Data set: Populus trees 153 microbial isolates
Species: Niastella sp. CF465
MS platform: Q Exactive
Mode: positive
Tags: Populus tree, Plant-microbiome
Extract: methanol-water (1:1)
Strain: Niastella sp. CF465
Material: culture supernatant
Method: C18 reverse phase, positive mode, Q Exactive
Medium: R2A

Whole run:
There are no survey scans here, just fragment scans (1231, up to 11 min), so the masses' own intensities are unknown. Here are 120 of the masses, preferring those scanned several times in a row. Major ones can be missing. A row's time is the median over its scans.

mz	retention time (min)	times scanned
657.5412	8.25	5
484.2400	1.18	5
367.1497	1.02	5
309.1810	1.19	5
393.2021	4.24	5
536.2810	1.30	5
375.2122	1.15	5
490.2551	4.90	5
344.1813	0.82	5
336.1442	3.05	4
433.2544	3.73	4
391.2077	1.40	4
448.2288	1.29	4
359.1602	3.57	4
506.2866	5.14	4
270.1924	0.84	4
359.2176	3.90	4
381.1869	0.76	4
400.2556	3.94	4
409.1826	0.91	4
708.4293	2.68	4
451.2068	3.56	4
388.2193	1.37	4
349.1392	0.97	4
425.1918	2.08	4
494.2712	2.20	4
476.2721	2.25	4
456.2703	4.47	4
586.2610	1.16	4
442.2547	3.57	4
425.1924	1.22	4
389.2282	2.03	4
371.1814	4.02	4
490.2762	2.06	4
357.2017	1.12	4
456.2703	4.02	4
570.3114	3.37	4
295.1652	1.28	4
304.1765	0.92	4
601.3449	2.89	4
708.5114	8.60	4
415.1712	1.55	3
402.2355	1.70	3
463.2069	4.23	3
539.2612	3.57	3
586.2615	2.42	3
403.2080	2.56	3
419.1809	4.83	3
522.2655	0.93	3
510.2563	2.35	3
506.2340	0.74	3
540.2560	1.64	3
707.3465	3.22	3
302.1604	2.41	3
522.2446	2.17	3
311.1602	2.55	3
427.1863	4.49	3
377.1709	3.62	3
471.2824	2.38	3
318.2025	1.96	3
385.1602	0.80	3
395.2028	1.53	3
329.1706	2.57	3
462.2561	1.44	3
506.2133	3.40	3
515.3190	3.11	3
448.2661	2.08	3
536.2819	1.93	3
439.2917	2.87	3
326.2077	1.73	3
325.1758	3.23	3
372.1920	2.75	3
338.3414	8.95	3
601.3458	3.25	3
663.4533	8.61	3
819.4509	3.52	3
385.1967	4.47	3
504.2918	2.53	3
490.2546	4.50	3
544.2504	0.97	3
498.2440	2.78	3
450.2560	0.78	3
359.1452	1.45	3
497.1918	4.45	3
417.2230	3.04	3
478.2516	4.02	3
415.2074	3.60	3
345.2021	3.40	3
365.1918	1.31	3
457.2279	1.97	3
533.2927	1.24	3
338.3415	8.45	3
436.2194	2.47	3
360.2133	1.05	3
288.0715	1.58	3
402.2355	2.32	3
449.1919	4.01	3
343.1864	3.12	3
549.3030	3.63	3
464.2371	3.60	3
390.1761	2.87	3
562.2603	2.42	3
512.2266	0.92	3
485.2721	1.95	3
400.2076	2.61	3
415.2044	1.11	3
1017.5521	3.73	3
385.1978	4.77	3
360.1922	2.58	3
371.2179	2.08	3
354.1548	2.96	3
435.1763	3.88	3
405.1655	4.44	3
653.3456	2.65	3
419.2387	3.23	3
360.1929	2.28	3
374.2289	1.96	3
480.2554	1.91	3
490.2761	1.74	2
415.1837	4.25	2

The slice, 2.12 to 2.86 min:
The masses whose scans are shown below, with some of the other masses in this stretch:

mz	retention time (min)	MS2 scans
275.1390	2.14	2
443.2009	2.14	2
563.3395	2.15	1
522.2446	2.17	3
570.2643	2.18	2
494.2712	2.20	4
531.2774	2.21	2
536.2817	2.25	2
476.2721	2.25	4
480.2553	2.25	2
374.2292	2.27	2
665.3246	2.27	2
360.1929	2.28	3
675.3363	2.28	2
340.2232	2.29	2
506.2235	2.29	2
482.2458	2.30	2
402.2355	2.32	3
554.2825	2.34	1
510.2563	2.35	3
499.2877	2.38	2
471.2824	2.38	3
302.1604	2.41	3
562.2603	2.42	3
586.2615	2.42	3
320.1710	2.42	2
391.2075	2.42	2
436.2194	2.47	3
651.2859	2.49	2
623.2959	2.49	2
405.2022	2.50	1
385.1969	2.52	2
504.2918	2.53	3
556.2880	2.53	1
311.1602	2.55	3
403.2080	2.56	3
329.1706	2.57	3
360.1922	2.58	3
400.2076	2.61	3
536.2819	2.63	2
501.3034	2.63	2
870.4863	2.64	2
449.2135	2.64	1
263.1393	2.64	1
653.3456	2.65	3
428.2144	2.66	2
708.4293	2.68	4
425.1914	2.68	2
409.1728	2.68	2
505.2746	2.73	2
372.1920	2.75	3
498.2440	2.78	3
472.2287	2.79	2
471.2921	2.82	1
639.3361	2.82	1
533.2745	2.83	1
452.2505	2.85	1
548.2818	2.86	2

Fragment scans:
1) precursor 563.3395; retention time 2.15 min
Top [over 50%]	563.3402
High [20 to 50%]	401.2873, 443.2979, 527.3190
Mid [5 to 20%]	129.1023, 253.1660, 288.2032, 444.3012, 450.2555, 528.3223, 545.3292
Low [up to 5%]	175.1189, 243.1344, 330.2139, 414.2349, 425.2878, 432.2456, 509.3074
Likely formula C24H46N6O9 ([M+H]+, ion C24H47N6O9+).
Peaks: m/z 563.3402 C24H47N6O9+ precursor; m/z 545.3292 C24H45N6O8+ (loss of H2O); m/z 527.3190 C24H43N6O7+ (loss of 2 H2O); m/z 509.3074 C24H41N6O6+ (loss of 3 H2O); m/z 450.2555 C18H36N5O8+ (loss of C6H11NO); m/z 432.2456 C18H34N5O7+ (loss of C6H13NO2); m/z 414.2349 C18H32N5O6+ (loss of C6H15NO3); m/z 401.2873 C18H37N6O4+ (loss of C6H10O5); m/z 330.2139 C14H28N5O4+; m/z 288.2032 C12H26N5O3+; m/z 253.1660 C12H21N4O2+; m/z 243.1344 C11H19N2O4+; m/z 175.1189 C6H15N4O2+

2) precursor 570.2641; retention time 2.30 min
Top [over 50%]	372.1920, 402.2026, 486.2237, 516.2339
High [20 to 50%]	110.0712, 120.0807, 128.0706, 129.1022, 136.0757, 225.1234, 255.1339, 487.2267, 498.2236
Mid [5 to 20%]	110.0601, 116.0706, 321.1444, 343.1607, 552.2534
Level 4: C28H33F2N7O4 | [M+H]+.
Peaks: m/z 552.2534 C28H32F2N7O3+ (loss of H2O); m/z 516.2339 C28H28F2N7O+ (loss of 3 H2O); m/z 498.2236 C28H26F2N7+; m/z 486.2237 C26H28N7O3+; m/z 321.1444 C22H19F2+; m/z 255.1339 C12H19N2O4+; m/z 225.1234 C11H17N2O3+; m/z 136.0757 C8H10NO+; m/z 128.0706 C6H10NO2+; m/z 116.0706 C5H10NO2+; m/z 110.0712 C5H8N3+; m/z 110.0601 C6H8NO+

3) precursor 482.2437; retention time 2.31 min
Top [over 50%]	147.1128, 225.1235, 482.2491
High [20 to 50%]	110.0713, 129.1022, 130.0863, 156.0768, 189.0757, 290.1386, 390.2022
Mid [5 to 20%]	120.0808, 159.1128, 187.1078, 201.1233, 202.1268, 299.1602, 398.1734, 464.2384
By mass alone: 159.1128 C7H15N2O2+, 156.0768 C6H10N3O2+, 147.1128 C6H15N2O2+, 130.0863 C6H12NO2+, 110.0713 C5H8N3+. Ranked ion formulas (unconfirmed): C22H36N5O5S+, score 0.21.

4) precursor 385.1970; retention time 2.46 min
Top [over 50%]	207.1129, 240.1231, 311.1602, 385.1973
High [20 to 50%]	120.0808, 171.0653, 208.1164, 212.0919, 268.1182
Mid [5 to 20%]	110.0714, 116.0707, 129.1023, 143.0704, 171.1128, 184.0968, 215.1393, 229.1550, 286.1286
Ion formula probably C18H29N2O7+.
Peaks: m/z 385.1973 C18H29N2O7+ precursor; m/z 311.1602 C15H23N2O5+ (loss of C3H6O2); m/z 286.1286 C13H20NO6+ (loss of C5H9NO); m/z 268.1182 C13H18NO5+ (loss of C5H11NO2); m/z 240.1231 C12H18NO4+ (loss of C6H11NO3); m/z 229.1550 C11H21N2O3+ (loss of C7H8O4); m/z 215.1393 C10H19N2O3+ (loss of C8H10O4); m/z 212.0919 C10H14NO4+ (loss of C8H15NO3); m/z 207.1129 C11H15N2O2+ (loss of C7H14O5); m/z 184.0968 C9H14NO3+; m/z 171.1128 C8H15N2O2+; m/z 171.0653 C8H11O4+; m/z 143.0704 C7H11O3+; m/z 116.0707 C5H10NO2+

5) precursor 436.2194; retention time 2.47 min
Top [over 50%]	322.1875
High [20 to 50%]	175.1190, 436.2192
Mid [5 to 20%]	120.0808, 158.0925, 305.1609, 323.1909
Ion formula probably C20H30N5O6+.
Peaks: m/z 436.2192 C20H30N5O6+ precursor; m/z 322.1875 C15H24N5O3+ (loss of C5H6O3); m/z 305.1609 C15H21N4O3+ (loss of C5H9NO3); m/z 175.1190 C6H15N4O2+; m/z 158.0925 C6H12N3O2+

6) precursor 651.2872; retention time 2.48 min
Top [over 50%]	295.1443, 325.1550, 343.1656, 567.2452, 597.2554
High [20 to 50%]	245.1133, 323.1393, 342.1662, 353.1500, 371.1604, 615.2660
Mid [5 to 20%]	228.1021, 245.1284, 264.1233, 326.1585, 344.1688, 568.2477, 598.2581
Likely formula C30H42N4O12 ([M+H]+, ion C30H43N4O12+).
Peaks: m/z 615.2660 C30H39N4O10+ (loss of 2 H2O); m/z 597.2554 C30H37N4O9+ (loss of 3 H2O); m/z 371.1604 C20H23N2O5+; m/z 353.1500 C20H21N2O4+; m/z 343.1656 C19H23N2O4+; m/z 342.1662 C15H24N3O6+; m/z 325.1550 C19H21N2O3+; m/z 323.1393 C19H19N2O3+; m/z 295.1443 C18H19N2O2+; m/z 264.1233 C14H18NO4+; m/z 245.1284 C14H17N2O2+; m/z 245.1133 C10H17N2O5+; m/z 228.1021 C14H14NO2+

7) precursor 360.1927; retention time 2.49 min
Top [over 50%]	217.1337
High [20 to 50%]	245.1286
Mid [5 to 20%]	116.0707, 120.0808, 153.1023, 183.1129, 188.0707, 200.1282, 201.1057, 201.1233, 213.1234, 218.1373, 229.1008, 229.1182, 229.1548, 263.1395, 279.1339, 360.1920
Likely calcium adduct ion: CaC15H32N2O5+.

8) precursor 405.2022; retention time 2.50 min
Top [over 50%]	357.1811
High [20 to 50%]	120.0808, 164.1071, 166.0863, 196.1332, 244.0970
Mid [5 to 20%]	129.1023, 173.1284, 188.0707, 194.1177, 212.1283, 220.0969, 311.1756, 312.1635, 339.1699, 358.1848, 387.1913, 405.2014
Ion formula probably C21H29N2O6+.
Peaks: m/z 405.2014 C21H29N2O6+ precursor; m/z 387.1913 C21H27N2O5+ (loss of H2O); m/z 357.1811 C20H25N2O4+ (loss of CH4O2); m/z 339.1699 C20H23N2O3+; m/z 311.1756 C19H23N2O2+ (loss of C2H6O4); m/z 244.0970 C14H14NO3+ (loss of C7H15NO3); m/z 220.0969 C12H14NO3+ (loss of C9H15NO3); m/z 212.1283 C11H18NO3+ (loss of C10H11NO3); m/z 196.1332 C11H18NO2+; m/z 194.1177 C11H16NO2+; m/z 188.0707 C11H10NO2+; m/z 173.1284 C8H17N2O2+; m/z 166.0863 C9H12NO2+; m/z 164.1071 C10H14NO+

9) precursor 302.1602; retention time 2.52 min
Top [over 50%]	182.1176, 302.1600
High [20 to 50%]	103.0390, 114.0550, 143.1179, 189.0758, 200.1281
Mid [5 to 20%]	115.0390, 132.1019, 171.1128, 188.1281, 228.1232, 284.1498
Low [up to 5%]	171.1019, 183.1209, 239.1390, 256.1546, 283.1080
Ion formula probably C14H24NO6+.
Peaks: m/z 302.1600 C14H24NO6+ precursor; m/z 284.1498 C14H22NO5+ (loss of H2O); m/z 256.1546 C13H22NO4+ (loss of CH2O2); m/z 228.1232 C11H18NO4+ (loss of C3H6O2); m/z 200.1281 C10H18NO3+ (loss of C4H6O3); m/z 189.0758 C8H13O5+ (loss of C6H11NO); m/z 188.1281 C9H18NO3+ (loss of C5H6O3); m/z 182.1176 C10H16NO2+ (loss of C4H8O4); m/z 171.1019 C9H15O3+ (loss of C5H9NO3); m/z 132.1019 C6H14NO2+ (loss of C8H10O4); m/z 115.0390 C5H7O3+ (loss of C9H17NO3); m/z 114.0550 C5H8NO2+ (loss of C9H16O4); m/z 103.0390 C4H7O3+ (loss of C10H17NO3)

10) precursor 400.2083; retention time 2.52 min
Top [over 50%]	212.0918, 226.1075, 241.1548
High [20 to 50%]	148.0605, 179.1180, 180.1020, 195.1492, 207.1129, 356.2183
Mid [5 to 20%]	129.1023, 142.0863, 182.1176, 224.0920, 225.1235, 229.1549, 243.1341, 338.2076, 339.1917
Likely formula C18H29N3O7 ([M+H]+, ion C18H30N3O7+). This scan alone may not settle the call.
Peaks: m/z 356.2183 C17H30N3O5+ (loss of CO2); m/z 339.1917 C17H27N2O5+ (loss of CH3NO2); m/z 338.2076 C17H28N3O4+ (loss of CH2O3); m/z 243.1341 C11H19N2O4+ (loss of C7H11NO3); m/z 241.1548 C12H21N2O3+ (loss of C6H9NO4); m/z 229.1549 C11H21N2O3+ (loss of C7H9NO4); m/z 226.1075 C11H16NO4+ (loss of C7H14N2O3); m/z 225.1235 C11H17N2O3+ (loss of C7H13NO4); m/z 224.0920 C11H14NO4+ (loss of C7H16N2O3); m/z 212.0918 C10H14NO4+ (loss of C8H16N2O3); m/z 207.1129 C11H15N2O2+ (loss of C7H15NO5); m/z 195.1492 C11H19N2O+; m/z 182.1176 C10H16NO2+; m/z 180.1020 C10H14NO2+; m/z 179.1180 C10H15N2O+; m/z 148.0605 C5H10NO4+; m/z 142.0863 C7H12NO2+

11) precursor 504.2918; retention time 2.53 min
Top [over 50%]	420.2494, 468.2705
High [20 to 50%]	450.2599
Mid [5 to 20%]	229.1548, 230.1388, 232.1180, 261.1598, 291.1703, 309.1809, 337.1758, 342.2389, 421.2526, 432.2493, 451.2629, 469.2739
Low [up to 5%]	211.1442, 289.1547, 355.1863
Precursor loses 2 H2O to 468.2705, 3 H2O to 450.2599.

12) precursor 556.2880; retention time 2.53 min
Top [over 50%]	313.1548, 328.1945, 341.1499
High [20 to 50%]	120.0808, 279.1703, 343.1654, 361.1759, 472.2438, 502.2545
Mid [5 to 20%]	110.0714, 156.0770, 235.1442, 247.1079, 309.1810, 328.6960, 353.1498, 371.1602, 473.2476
Ion formula probably C26H42N3O10+. The call may need more than this one scan.
Candidates for C26H41N3O10 [M+H]+, with the chance of each: COC(=O)C(Cc1ccccc1)NC(=O)C(CC(C)C)NC(=O)C(NCC(=O)C(O)C(O)C(O)CO)C(C)O (in silico) (11%); not listed (89%)
Peaks: m/z 502.2545 C26H36N3O7+ (loss of 3 H2O); m/z 472.2438 C25H34N3O6+; m/z 361.1759 C19H25N2O5+ (loss of C7H17NO5); m/z 328.1945 C23H24N2+•; m/z 309.1810 C16H25N2O4+; m/z 279.1703 C15H23N2O3+; m/z 247.1079 C13H15N2O3+; m/z 235.1442 C13H19N2O2+; m/z 156.0770 C6H10N3O2+; m/z 110.0714 C5H8N3+

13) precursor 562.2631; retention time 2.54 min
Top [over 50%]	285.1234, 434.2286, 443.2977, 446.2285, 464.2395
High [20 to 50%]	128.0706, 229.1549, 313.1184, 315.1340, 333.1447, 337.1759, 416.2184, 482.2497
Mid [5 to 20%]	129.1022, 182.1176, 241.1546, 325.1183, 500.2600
By mass alone: 128.0706 C6H10NO2+.

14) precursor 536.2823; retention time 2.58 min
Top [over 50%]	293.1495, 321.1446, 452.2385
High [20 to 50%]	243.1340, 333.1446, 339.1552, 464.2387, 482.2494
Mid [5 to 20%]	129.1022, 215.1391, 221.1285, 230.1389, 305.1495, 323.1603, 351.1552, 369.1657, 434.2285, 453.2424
Precursor loses 3 H2O to 482.2494.

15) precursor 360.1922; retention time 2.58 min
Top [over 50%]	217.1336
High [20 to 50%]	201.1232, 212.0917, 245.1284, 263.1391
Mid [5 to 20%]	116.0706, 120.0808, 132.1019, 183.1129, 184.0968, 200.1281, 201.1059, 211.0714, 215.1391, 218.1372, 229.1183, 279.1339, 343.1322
Likely calcium adduct ion: CaC15H32N2O5+.

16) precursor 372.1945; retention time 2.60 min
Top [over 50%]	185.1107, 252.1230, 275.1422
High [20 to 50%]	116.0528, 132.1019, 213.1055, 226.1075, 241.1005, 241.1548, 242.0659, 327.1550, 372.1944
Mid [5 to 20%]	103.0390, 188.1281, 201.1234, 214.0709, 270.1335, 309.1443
Likely formula C17H29N3O4S ([M+H]+, ion C17H30N3O4S+). This scan alone may not settle the call.
Peaks: m/z 372.1944 C17H30N3O4S+ precursor; m/z 275.1422 C12H23N2O3S+ (loss of C5H7NO); m/z 252.1230 C13H18NO4+ (loss of C4H12N2S); m/z 241.1548 C12H21N2O3+ (loss of C5H9NOS); m/z 241.1005 C11H17N2O2S+ (loss of C6H13NO2); m/z 226.1075 C11H16NO4+ (loss of C6H14N2S); m/z 213.1055 C10H17N2OS+ (loss of C7H13NO3); m/z 201.1234 C9H17N2O3+ (loss of C8H13NOS); m/z 188.1281 C9H18NO3+ (loss of C8H12N2OS); m/z 185.1107 C9H17N2S+ (loss of C8H13NO4); m/z 132.1019 C6H14NO2+; m/z 116.0528 C5H10NS+; m/z 103.0390 C4H7O3+

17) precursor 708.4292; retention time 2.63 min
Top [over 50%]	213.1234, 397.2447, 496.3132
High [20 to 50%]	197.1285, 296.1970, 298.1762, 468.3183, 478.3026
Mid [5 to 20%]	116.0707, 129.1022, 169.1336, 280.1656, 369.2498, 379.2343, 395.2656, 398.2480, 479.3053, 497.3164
Likely CC(C)C(NC(=O)C(NC(=O)C1CCCN1C(=O)C(N)C(C)O)C(C)C)C(=O)NC(C(=O)N1CCCC1C(=O)N1CCCC1C(=O)O)C(C)C or a close isomer (C34H57N7O9, [M+H]+).
Peaks: m/z 496.3132 C24H42N5O6+; m/z 298.1762 C14H24N3O4+; m/z 296.1970 C15H26N3O3+; m/z 280.1656 C14H22N3O3+; m/z 213.1234 C10H17N2O3+; m/z 197.1285 C10H17N2O2+; m/z 169.1336 C9H17N2O+; m/z 116.0707 C5H10NO2+

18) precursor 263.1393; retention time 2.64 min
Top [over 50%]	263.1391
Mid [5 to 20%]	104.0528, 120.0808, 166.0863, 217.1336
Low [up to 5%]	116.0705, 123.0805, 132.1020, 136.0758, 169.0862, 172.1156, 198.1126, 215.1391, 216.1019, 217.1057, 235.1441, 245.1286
The ion is C14H19N2O3+. This scan alone may not settle the call.
Peaks: m/z 263.1391 C14H19N2O3+ precursor; m/z 245.1286 C14H17N2O2+ (loss of H2O); m/z 235.1441 C13H19N2O2+ (loss of CO); m/z 217.1336 C13H17N2O+ (loss of CH2O2); m/z 216.1019 C13H14NO2+ (loss of CH5NO); m/z 198.1126 C10H16NO3+ (loss of C4H3N); m/z 169.0862 C9H13O3+ (loss of C5H6N2); m/z 166.0863 C9H12NO2+ (loss of C5H7NO); m/z 136.0758 C8H10NO+ (loss of C6H9NO2); m/z 132.1020 C6H14NO2+ (loss of C8H5NO); m/z 123.0805 C8H11O+ (loss of C6H8N2O2); m/z 116.0705 C5H10NO2+ (loss of C9H9NO)

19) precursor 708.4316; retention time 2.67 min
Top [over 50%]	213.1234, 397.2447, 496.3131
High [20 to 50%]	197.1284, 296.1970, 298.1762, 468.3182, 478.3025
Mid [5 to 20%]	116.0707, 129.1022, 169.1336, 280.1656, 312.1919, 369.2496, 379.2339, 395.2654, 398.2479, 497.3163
Likely CC(C)C(NC(=O)C(NC(=O)C1CCCN1C(=O)C(N)C(C)O)C(C)C)C(=O)NC(C(=O)N1CCCC1C(=O)N1CCCC1C(=O)O)C(C)C or a close isomer (C34H57N7O9, [M+H]+). Class: Polypeptides.
Peaks: m/z 496.3131 C24H42N5O6+; m/z 312.1919 C15H26N3O4+; m/z 298.1762 C14H24N3O4+; m/z 296.1970 C15H26N3O3+; m/z 280.1656 C14H22N3O3+; m/z 213.1234 C10H17N2O3+; m/z 197.1284 C10H17N2O2+; m/z 169.1336 C9H17N2O+; m/z 116.0707 C5H10NO2+

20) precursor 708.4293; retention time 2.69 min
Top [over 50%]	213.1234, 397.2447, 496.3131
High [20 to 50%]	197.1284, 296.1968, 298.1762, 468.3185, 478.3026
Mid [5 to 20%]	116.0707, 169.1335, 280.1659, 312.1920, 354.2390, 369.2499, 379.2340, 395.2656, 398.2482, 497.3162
Likely CC(C)C(NC(=O)C(NC(=O)C1CCCN1C(=O)C(N)C(C)O)C(C)C)C(=O)NC(C(=O)N1CCCC1C(=O)N1CCCC1C(=O)O)C(C)C or a close isomer (C34H57N7O9, [M+H]+). Class: Polypeptides.
Peaks: m/z 496.3131 C24H42N5O6+; m/z 312.1920 C15H26N3O4+; m/z 298.1762 C14H24N3O4+; m/z 296.1968 C15H26N3O3+; m/z 280.1659 C14H22N3O3+; m/z 213.1234 C10H17N2O3+; m/z 197.1284 C10H17N2O2+; m/z 169.1335 C9H17N2O+; m/z 116.0707 C5H10NO2+

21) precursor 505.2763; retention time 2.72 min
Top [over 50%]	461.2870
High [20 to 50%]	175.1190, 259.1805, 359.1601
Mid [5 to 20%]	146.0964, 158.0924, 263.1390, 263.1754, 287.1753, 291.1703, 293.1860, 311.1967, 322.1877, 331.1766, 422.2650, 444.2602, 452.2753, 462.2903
Ion formula probably C24H37N6O6+. This scan alone may not settle the call.
Peaks: m/z 461.2870 C23H37N6O4+ (loss of CO2); m/z 444.2602 C23H34N5O4+ (loss of CH3NO2); m/z 422.2650 C22H36N3O5+ (loss of C2HN3O); m/z 359.1601 C19H23N2O5+ (loss of C5H14N4O); m/z 331.1766 C17H23N4O3+ (loss of C7H14N2O3); m/z 322.1877 C15H24N5O3+ (loss of C9H13NO3); m/z 311.1967 C16H27N2O4+ (loss of C8H10N4O2); m/z 293.1860 C16H25N2O3+; m/z 291.1703 C16H23N2O3+; m/z 287.1753 C17H23N2O2+; m/z 263.1754 C15H23N2O2+; m/z 263.1390 C14H19N2O3+; m/z 259.1805 C16H23N2O+; m/z 175.1190 C6H15N4O2+; m/z 158.0924 C6H12N3O2+; m/z 146.0964 C10H12N+

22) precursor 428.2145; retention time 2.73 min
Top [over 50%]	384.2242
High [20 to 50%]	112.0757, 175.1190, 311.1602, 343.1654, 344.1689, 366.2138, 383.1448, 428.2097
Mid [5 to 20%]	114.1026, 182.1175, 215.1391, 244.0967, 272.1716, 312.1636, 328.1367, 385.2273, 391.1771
Ion formula probably C21H31N3NaO5+. Another ion of the same compound would help confirm this.

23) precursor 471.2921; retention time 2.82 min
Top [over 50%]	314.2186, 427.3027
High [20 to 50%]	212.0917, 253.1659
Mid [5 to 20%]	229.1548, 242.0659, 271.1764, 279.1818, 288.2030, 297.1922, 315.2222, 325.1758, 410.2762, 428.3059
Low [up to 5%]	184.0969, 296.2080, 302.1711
Precursor loses CO2 to 427.3027.

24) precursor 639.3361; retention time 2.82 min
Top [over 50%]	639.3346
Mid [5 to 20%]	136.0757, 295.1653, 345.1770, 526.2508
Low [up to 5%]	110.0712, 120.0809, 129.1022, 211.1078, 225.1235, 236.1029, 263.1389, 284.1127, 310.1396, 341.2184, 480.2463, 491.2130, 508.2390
By mass alone: 136.0757 C8H10NO+, 110.0712 C5H8N3+.

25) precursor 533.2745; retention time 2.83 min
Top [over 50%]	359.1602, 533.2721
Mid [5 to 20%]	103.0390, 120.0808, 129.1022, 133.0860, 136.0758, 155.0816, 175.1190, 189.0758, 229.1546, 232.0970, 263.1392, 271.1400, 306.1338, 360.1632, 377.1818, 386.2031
Likely formula C25H36N6O7 ([M+H]+, ion C25H37N6O7+).
Peaks: m/z 533.2721 C25H37N6O7+ precursor; m/z 386.2031 C16H28N5O6+ (loss of C9H9NO); m/z 377.1818 C18H25N4O5+ (loss of C7H12N2O2); m/z 359.1602 C19H23N2O5+ (loss of C6H14N4O2); m/z 306.1338 C16H20NO5+; m/z 271.1400 C11H19N4O4+; m/z 263.1392 C14H19N2O3+; m/z 232.0970 C13H14NO3+; m/z 229.1546 C11H21N2O3+; m/z 189.0758 C8H13O5+; m/z 175.1190 C6H15N4O2+; m/z 155.0816 C7H11N2O2+; m/z 136.0758 C8H10NO+; m/z 103.0390 C4H7O3+

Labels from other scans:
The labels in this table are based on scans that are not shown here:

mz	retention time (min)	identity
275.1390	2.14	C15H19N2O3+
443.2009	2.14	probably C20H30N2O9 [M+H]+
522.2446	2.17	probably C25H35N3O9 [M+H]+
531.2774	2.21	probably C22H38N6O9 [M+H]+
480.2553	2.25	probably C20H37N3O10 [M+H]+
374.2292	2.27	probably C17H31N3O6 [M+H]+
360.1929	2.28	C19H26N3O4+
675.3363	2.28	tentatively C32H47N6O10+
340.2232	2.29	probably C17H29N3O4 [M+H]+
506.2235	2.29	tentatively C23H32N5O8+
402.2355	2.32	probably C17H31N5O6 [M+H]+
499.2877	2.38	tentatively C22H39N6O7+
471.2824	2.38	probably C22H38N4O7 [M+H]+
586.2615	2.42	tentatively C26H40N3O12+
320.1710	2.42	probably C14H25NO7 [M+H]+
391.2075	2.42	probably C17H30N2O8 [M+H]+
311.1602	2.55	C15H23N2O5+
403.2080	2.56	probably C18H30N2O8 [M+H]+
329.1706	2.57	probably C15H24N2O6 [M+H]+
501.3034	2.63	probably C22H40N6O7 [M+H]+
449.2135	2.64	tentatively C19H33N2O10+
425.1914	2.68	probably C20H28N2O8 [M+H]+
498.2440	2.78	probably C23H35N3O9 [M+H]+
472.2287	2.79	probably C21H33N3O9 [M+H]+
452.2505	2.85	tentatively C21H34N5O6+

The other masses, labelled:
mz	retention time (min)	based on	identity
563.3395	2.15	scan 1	probably C24H46N6O9 [M+H]+
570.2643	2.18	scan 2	probably C28H33F2N7O4 [M+H]+
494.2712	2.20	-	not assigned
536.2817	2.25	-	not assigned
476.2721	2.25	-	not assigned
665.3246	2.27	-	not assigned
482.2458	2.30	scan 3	not assigned
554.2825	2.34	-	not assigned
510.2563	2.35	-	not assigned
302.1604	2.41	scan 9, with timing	probably [M+H-H2O]+ of the molecule that gives 320.1710 (C14H25NO7)
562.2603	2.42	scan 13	not assigned
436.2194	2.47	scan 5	tentatively C20H30N5O6+
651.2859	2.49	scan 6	probably C30H42N4O12 [M+H]+
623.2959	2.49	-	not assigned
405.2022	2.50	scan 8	tentatively C21H29N2O6+
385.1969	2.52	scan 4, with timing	probably [M+H-H2O]+ of the molecule that gives 403.2080 (C18H30N2O8)
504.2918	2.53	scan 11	not assigned
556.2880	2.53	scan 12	tentatively C26H42N3O10+
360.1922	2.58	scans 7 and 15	probably a calcium adduct ion
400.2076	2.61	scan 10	probably C18H29N3O7 [M+H]+
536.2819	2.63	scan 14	not assigned
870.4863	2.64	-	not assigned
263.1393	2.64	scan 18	probably C14H19N2O3+
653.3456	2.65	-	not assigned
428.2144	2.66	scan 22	tentatively C21H31N3NaO5+
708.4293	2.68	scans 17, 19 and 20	likely CC(C)C(NC(=O)C(NC(=O)C1CCCN1C(=O)C(N)C(C)O)C(C)C)C(=O)NC(C(=O)N1CCCC1C(=O)N1CCCC1C(=O)O)C(C)C or an isomer, C34H57N7O9 [M+H]+
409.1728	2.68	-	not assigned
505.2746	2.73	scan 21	tentatively C24H37N6O6+
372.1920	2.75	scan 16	probably C17H29N3O4S [M+H]+
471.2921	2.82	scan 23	not assigned
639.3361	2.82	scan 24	not assigned
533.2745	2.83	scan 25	probably C25H36N6O7 [M+H]+
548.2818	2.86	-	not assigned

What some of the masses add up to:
- At 2.42 min, 2 masses probably come from one molecule, C14H25NO7: 320.1710 [M+H]+ and 302.1604 [M+H-H2O]+.
- At 2.56 min, 2 masses probably come from one molecule, C18H30N2O8: 403.2080 [M+H]+ and 385.1969 [M+H-H2O]+.